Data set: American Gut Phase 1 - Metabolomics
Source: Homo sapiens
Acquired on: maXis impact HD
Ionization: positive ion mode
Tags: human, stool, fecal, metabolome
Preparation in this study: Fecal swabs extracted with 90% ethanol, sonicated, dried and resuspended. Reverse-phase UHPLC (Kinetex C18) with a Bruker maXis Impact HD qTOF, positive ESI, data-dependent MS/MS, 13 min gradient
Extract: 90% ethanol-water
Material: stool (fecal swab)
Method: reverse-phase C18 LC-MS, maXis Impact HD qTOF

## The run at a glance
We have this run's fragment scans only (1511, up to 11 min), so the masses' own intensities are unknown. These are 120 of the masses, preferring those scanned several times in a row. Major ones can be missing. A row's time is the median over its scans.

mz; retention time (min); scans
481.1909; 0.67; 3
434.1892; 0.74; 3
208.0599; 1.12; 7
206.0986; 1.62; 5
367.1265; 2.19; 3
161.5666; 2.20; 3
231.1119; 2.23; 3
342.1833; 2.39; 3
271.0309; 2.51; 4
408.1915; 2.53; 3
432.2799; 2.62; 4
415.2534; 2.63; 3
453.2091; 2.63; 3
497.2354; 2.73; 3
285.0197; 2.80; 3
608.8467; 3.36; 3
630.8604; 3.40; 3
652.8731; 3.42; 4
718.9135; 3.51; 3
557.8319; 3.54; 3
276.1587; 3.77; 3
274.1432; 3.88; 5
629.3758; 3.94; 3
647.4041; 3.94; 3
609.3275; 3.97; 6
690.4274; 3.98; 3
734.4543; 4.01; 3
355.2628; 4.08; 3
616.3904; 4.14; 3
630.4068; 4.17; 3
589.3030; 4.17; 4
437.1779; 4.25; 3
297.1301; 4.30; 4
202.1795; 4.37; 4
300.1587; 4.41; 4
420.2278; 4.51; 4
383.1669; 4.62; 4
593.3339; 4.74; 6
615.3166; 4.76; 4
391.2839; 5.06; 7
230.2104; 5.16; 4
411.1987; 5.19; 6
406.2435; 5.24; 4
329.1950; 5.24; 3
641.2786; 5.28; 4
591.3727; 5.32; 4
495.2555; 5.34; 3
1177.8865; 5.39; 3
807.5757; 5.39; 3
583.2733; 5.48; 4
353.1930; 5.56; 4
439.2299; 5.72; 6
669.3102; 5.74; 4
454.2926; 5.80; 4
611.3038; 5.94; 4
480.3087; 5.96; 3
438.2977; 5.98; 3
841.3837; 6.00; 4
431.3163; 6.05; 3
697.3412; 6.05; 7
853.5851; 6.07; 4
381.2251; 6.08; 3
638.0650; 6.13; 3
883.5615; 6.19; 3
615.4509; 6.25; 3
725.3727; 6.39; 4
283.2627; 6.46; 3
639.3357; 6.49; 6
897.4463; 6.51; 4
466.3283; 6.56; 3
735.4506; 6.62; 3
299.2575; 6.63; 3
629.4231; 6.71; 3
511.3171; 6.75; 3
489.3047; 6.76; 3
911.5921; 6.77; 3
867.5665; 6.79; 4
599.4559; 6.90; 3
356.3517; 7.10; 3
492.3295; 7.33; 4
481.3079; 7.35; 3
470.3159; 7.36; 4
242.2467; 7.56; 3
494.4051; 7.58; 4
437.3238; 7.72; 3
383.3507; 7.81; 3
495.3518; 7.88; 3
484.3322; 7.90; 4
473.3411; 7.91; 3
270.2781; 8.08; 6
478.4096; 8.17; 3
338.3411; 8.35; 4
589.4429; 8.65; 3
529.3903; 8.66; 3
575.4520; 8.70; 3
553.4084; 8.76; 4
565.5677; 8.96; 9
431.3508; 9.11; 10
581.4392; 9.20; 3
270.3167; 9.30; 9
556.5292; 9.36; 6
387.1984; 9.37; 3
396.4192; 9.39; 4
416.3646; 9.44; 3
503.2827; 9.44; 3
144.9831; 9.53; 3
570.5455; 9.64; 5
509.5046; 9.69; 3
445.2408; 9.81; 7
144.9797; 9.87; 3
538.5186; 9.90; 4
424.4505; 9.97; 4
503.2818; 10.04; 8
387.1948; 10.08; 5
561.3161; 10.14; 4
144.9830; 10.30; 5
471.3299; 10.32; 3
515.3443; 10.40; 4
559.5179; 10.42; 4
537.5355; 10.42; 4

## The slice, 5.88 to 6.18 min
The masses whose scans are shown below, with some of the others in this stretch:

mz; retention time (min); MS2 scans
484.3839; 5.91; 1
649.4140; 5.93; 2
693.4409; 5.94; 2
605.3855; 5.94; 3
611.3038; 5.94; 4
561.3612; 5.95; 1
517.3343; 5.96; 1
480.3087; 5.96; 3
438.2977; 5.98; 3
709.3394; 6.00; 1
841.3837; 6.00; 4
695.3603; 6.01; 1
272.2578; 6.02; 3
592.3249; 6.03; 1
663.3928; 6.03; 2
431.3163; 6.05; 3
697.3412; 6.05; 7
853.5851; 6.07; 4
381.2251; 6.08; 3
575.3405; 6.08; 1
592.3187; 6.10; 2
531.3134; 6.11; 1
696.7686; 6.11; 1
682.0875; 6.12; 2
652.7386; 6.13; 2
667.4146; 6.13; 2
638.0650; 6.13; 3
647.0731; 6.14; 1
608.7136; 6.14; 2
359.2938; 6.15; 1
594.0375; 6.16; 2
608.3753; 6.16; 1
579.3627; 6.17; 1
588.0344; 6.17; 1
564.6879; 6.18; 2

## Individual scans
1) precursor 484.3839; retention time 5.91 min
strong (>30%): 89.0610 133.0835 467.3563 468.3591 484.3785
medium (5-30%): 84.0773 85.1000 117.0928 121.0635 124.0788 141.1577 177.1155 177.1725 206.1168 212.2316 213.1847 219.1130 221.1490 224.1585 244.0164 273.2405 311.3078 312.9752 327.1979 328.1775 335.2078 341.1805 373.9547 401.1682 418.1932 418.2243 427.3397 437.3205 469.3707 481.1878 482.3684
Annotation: Tentative composition C24H54NO8+. A better scan would help confirm this.

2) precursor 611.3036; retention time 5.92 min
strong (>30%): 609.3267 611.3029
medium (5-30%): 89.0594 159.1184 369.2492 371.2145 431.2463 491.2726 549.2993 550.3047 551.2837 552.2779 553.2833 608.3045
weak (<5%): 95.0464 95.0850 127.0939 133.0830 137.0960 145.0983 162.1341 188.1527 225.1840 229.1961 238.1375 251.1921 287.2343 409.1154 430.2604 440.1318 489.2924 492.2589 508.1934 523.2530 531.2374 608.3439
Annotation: Tentative composition C29H48NaO12+. A better scan would help confirm this.

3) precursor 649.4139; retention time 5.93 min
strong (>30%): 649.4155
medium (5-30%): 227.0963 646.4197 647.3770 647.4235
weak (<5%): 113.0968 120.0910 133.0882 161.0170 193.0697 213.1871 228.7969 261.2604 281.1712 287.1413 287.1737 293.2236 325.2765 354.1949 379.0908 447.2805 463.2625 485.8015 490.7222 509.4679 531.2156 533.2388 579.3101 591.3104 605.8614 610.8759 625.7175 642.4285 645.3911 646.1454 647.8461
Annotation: The ion is C31H62NaO12+. Another ion of the same compound would help confirm this.

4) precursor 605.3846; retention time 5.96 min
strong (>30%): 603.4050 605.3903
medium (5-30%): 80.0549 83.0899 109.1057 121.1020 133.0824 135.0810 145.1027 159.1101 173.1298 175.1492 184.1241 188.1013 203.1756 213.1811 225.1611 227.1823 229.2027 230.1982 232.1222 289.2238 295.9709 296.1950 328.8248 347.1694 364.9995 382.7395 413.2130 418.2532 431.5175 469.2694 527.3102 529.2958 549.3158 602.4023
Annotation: The ion is C29H58NaO11+. Another ion of the same compound would help confirm this. Some main peaks are unassigned, so the spectrum may be mixed.

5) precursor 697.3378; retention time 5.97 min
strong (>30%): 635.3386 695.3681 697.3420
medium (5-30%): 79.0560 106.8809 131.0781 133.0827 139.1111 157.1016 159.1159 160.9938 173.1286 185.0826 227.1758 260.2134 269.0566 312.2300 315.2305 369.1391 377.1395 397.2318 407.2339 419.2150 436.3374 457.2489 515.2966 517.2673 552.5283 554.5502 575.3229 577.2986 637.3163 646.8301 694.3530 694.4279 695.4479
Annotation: Tentative composition C33H54NaO14+. A better scan would help confirm this.

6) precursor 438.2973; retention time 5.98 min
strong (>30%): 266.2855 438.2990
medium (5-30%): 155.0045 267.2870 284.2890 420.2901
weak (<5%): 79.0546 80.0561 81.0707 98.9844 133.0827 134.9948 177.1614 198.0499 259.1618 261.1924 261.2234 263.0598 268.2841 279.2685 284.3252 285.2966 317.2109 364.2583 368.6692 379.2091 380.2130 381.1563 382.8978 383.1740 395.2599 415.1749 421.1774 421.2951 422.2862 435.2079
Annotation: A weak lead: LPE O-16:1, C21H44NO6P, [M+H]+.

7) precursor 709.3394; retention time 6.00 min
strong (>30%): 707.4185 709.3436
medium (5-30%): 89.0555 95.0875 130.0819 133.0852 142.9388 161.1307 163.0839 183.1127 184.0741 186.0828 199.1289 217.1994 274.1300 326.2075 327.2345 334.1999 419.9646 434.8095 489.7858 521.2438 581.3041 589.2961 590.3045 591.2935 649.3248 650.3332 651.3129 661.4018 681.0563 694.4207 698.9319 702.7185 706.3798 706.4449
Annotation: Tentative composition C34H54NaO14+. A better scan would help confirm this.

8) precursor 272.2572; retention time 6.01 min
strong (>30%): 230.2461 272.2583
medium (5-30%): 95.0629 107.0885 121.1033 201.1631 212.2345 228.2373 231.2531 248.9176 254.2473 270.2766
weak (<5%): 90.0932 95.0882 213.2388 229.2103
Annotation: The ion is C16H34NO2+. A better scan would help confirm this.
Peak formulas, by exact mass:
m/z 230.2461 C14H32NO+ loss of C2H2O
m/z 254.2473 C16H32NO+ loss of H2O
m/z 272.2583 precursor
Structure candidates for C16H33NO2 [M+H]+, most likely first:
0.11 N-dodecyl-N-(2-hydroxyethyl)acetamide, CCCCCCCCCCCCN(CCO)C(C)=O
0.89 other

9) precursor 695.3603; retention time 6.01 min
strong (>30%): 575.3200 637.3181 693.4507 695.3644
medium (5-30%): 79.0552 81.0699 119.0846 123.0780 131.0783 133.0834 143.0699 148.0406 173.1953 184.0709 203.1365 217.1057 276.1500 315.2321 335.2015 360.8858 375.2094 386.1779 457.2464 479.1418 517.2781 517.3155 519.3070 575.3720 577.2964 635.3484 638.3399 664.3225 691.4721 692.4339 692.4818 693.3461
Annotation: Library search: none. No confident formula. By mass alone: 81.0699 C6H9+, 79.0552 C6H7+.

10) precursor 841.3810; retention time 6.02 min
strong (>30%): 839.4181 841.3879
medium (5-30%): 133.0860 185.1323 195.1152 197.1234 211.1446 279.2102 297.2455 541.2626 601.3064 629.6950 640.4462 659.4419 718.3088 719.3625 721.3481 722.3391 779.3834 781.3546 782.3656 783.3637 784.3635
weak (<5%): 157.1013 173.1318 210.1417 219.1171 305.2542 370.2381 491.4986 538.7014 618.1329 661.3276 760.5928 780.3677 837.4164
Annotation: Tentative composition C39H62NaO18+. Another ion of the same compound would help confirm this.
Peak formulas, by exact mass:
m/z 133.0860 C6H13O3+
m/z 157.1013 C12H13+
m/z 173.1318 C13H17+
m/z 185.1323 C14H17+
m/z 219.1171 C17H15+
m/z 279.2102 C21H27+
m/z 779.3834 C38H60NaO15+ loss of CH2O3
m/z 781.3546 C37H58NaO16+ loss of C2H4O2
m/z 841.3879 precursor

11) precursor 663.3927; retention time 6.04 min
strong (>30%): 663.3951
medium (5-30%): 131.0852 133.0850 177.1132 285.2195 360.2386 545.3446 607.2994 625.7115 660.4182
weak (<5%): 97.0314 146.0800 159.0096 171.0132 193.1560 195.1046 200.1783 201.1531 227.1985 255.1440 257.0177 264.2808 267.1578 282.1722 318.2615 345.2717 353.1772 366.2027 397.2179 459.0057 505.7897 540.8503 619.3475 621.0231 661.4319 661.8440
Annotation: Tentative composition C33H59O13+. A better scan would help confirm this.

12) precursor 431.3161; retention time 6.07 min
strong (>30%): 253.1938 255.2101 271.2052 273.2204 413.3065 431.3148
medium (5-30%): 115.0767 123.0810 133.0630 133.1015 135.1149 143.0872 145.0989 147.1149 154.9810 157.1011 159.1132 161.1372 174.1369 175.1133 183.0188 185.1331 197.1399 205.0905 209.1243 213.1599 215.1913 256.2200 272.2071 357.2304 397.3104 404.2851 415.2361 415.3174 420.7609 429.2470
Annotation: Ion C27H43O4+, likely [M+H]+ of C27H42O4; structure open.
Peak formulas, by exact mass:
m/z 123.0810 C8H11O+
m/z 133.1015 C10H13+
m/z 157.1011 C12H13+
m/z 185.1331 C14H17+
m/z 253.1938 C19H25+
m/z 255.2101 C19H27+
m/z 271.2052 C19H27O+
m/z 273.2204 C19H29O+
m/z 413.3065 C27H41O3+ loss of H2O
m/z 431.3148 precursor
Structure candidates for C27H42O4 [M+H]+, most likely first:
0.05 Isonarthogenin, CC1C2C(CC3C4CC=C5CC(O)CCC5(C)C4CCC32C)OC12CCC(CO)CO2
0.05 CC1C2C(CC3C4CCC5CC(O)CCC5(C)C4C=CC32C)OC12CCC(C)(O)CO2
0.04 CC(C=O)CCC1(O)OC2CC3C4CC=C5CC(O)CCC5(C)C4CCC3(C)C2C1C
0.03 Nuatigenin, CC1C2C(CC3C4CC=C5CC(O)CCC5(C)C4CCC32C)OC12CCC(C)(CO)O2
0.03 CC(CCC1OC2CC3C4CC=C5CC(O)CCC5(C)C4CCC3(C)C2C1C)C(=O)O
0.80 other

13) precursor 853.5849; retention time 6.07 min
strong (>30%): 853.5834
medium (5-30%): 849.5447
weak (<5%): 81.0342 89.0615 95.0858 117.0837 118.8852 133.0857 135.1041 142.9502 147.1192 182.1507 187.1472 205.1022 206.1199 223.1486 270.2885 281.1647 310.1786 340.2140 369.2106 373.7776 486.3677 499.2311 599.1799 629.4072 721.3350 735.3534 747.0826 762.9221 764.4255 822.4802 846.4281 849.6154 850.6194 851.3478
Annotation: Tentative composition C42H86NaO15+. Another ion of the same compound would help confirm this.

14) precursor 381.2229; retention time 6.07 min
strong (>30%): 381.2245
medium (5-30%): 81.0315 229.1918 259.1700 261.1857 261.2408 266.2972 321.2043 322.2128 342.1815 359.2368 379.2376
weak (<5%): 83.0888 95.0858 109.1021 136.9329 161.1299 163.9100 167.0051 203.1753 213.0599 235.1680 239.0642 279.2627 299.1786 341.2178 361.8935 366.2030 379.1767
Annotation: Tentative composition C19H34NaO6+. A better scan would help confirm this.
Peak formulas, by exact mass:
m/z 81.0315 C3H6NaO+
m/z 95.0858 C7H11+
m/z 109.1021 C8H13+
m/z 259.1700 C17H23O2+
m/z 261.1857 C17H25O2+
m/z 261.2408 C15H33O3+
m/z 381.2245 precursor

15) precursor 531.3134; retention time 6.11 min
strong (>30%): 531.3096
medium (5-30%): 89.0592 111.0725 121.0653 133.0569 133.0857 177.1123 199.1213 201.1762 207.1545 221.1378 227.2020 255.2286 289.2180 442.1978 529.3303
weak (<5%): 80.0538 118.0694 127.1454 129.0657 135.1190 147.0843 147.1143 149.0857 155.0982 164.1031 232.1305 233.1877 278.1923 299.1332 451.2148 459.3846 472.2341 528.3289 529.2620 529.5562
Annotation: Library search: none. No confident formula. By mass alone: 121.0653 C8H9O+, 89.0592 C4H9O2+. Commonly read as 89.0592 (polyethylene glycol unit), though other structures fit.

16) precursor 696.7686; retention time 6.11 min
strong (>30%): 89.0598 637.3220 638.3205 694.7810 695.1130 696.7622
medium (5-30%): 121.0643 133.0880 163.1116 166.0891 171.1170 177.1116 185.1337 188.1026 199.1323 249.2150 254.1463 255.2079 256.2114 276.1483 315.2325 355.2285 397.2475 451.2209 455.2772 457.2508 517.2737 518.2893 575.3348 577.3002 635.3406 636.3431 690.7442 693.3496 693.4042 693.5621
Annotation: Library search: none. No confident formula. By mass alone: 171.1170 C13H15+, 89.0598 C4H9O2+. Commonly read as 89.0598 (polyethylene glycol unit), though other structures fit.

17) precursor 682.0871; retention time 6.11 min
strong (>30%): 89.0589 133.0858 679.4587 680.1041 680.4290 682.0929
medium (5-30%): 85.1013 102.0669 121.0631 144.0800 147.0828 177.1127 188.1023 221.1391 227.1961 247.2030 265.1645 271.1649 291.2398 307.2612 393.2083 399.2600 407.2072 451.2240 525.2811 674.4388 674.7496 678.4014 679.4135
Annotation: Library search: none. No confident formula. By mass alone: 144.0800 C10H10N+, 89.0589 C4H9O2+, 85.1013 C6H13+. Commonly read as 89.0589 (polyethylene glycol unit), though other structures fit.

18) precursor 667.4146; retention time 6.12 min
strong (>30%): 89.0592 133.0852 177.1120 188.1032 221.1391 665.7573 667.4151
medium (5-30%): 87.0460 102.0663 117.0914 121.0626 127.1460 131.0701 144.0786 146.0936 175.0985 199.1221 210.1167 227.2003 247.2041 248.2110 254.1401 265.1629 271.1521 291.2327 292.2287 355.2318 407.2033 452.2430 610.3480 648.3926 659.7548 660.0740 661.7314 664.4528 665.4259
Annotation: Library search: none. No confident formula. By mass alone: 117.0914 C6H13O2+, 89.0592 C4H9O2+. Commonly read as 89.0592 (polyethylene glycol unit), though other structures fit.

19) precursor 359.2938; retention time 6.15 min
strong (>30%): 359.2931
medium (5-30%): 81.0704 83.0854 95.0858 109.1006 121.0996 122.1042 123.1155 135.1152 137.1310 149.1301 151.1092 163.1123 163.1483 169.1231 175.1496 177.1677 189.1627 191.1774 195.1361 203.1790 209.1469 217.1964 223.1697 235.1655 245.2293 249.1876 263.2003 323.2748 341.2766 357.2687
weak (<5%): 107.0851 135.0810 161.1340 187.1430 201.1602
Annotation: The ion is C24H39O2+.
Peak formulas, by exact mass:
m/z 81.0704 C6H9+
m/z 83.0854 C6H11+
m/z 95.0858 C7H11+
m/z 107.0851 C8H11+
m/z 109.1006 C8H13+
m/z 121.0996 C9H13+
m/z 123.1155 C9H15+
m/z 135.0810 C9H11O+
m/z 135.1152 C10H15+
m/z 137.1310 C10H17+
m/z 163.1123 C11H15O+
m/z 163.1483 C12H19+
m/z 169.1231 C10H17O2+
m/z 189.1627 C14H21+
m/z 191.1774 C14H23+
m/z 195.1361 C12H19O2+
m/z 203.1790 C15H23+
m/z 223.1697 C14H23O2+
m/z 263.2003 C17H27O2+ loss of C7H12
m/z 323.2748 C24H35+ loss of 2 H2O
m/z 359.2931 precursor

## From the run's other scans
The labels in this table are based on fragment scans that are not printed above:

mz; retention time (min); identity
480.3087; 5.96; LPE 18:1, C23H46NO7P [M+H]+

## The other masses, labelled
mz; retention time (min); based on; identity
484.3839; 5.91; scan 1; tentatively C24H54NO8+
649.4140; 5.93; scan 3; probably C31H62NaO12+, in a PEG-type series, so probably a contaminant
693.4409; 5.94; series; probably a PEG-type polymer or detergent, in a series 44.026 Da apart in neutral mass
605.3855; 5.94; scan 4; probably C29H58NaO11+ (the spectrum may be mixed), in a PEG-type series, so probably a contaminant
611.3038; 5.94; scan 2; tentatively C29H48NaO12+
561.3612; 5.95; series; probably a PEG-type polymer or detergent, in a series 44.026 Da apart in neutral mass
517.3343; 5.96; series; probably a PEG-type polymer or detergent, in a series 44.026 Da apart in neutral mass
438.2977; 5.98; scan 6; tentatively LPE O-16:1, C21H44NO6P [M+H]+
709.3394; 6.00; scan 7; tentatively C34H54NaO14+
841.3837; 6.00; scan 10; tentatively C39H62NaO18+
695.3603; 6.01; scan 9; unknown
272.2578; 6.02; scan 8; probably C16H34NO2+
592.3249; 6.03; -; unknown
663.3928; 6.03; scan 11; tentatively C33H59O13+
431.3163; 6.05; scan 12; probably C27H42O4 [M+H]+
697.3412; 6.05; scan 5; tentatively C33H54NaO14+
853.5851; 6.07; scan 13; tentatively C42H86NaO15+
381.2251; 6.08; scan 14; tentatively C19H34NaO6+
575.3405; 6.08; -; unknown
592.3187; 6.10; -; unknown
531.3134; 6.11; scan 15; unknown
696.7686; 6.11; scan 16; unknown
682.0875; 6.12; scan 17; unknown
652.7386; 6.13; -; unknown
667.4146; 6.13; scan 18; unknown
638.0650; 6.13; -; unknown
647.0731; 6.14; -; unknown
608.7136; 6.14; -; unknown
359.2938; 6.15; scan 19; C24H39O2+
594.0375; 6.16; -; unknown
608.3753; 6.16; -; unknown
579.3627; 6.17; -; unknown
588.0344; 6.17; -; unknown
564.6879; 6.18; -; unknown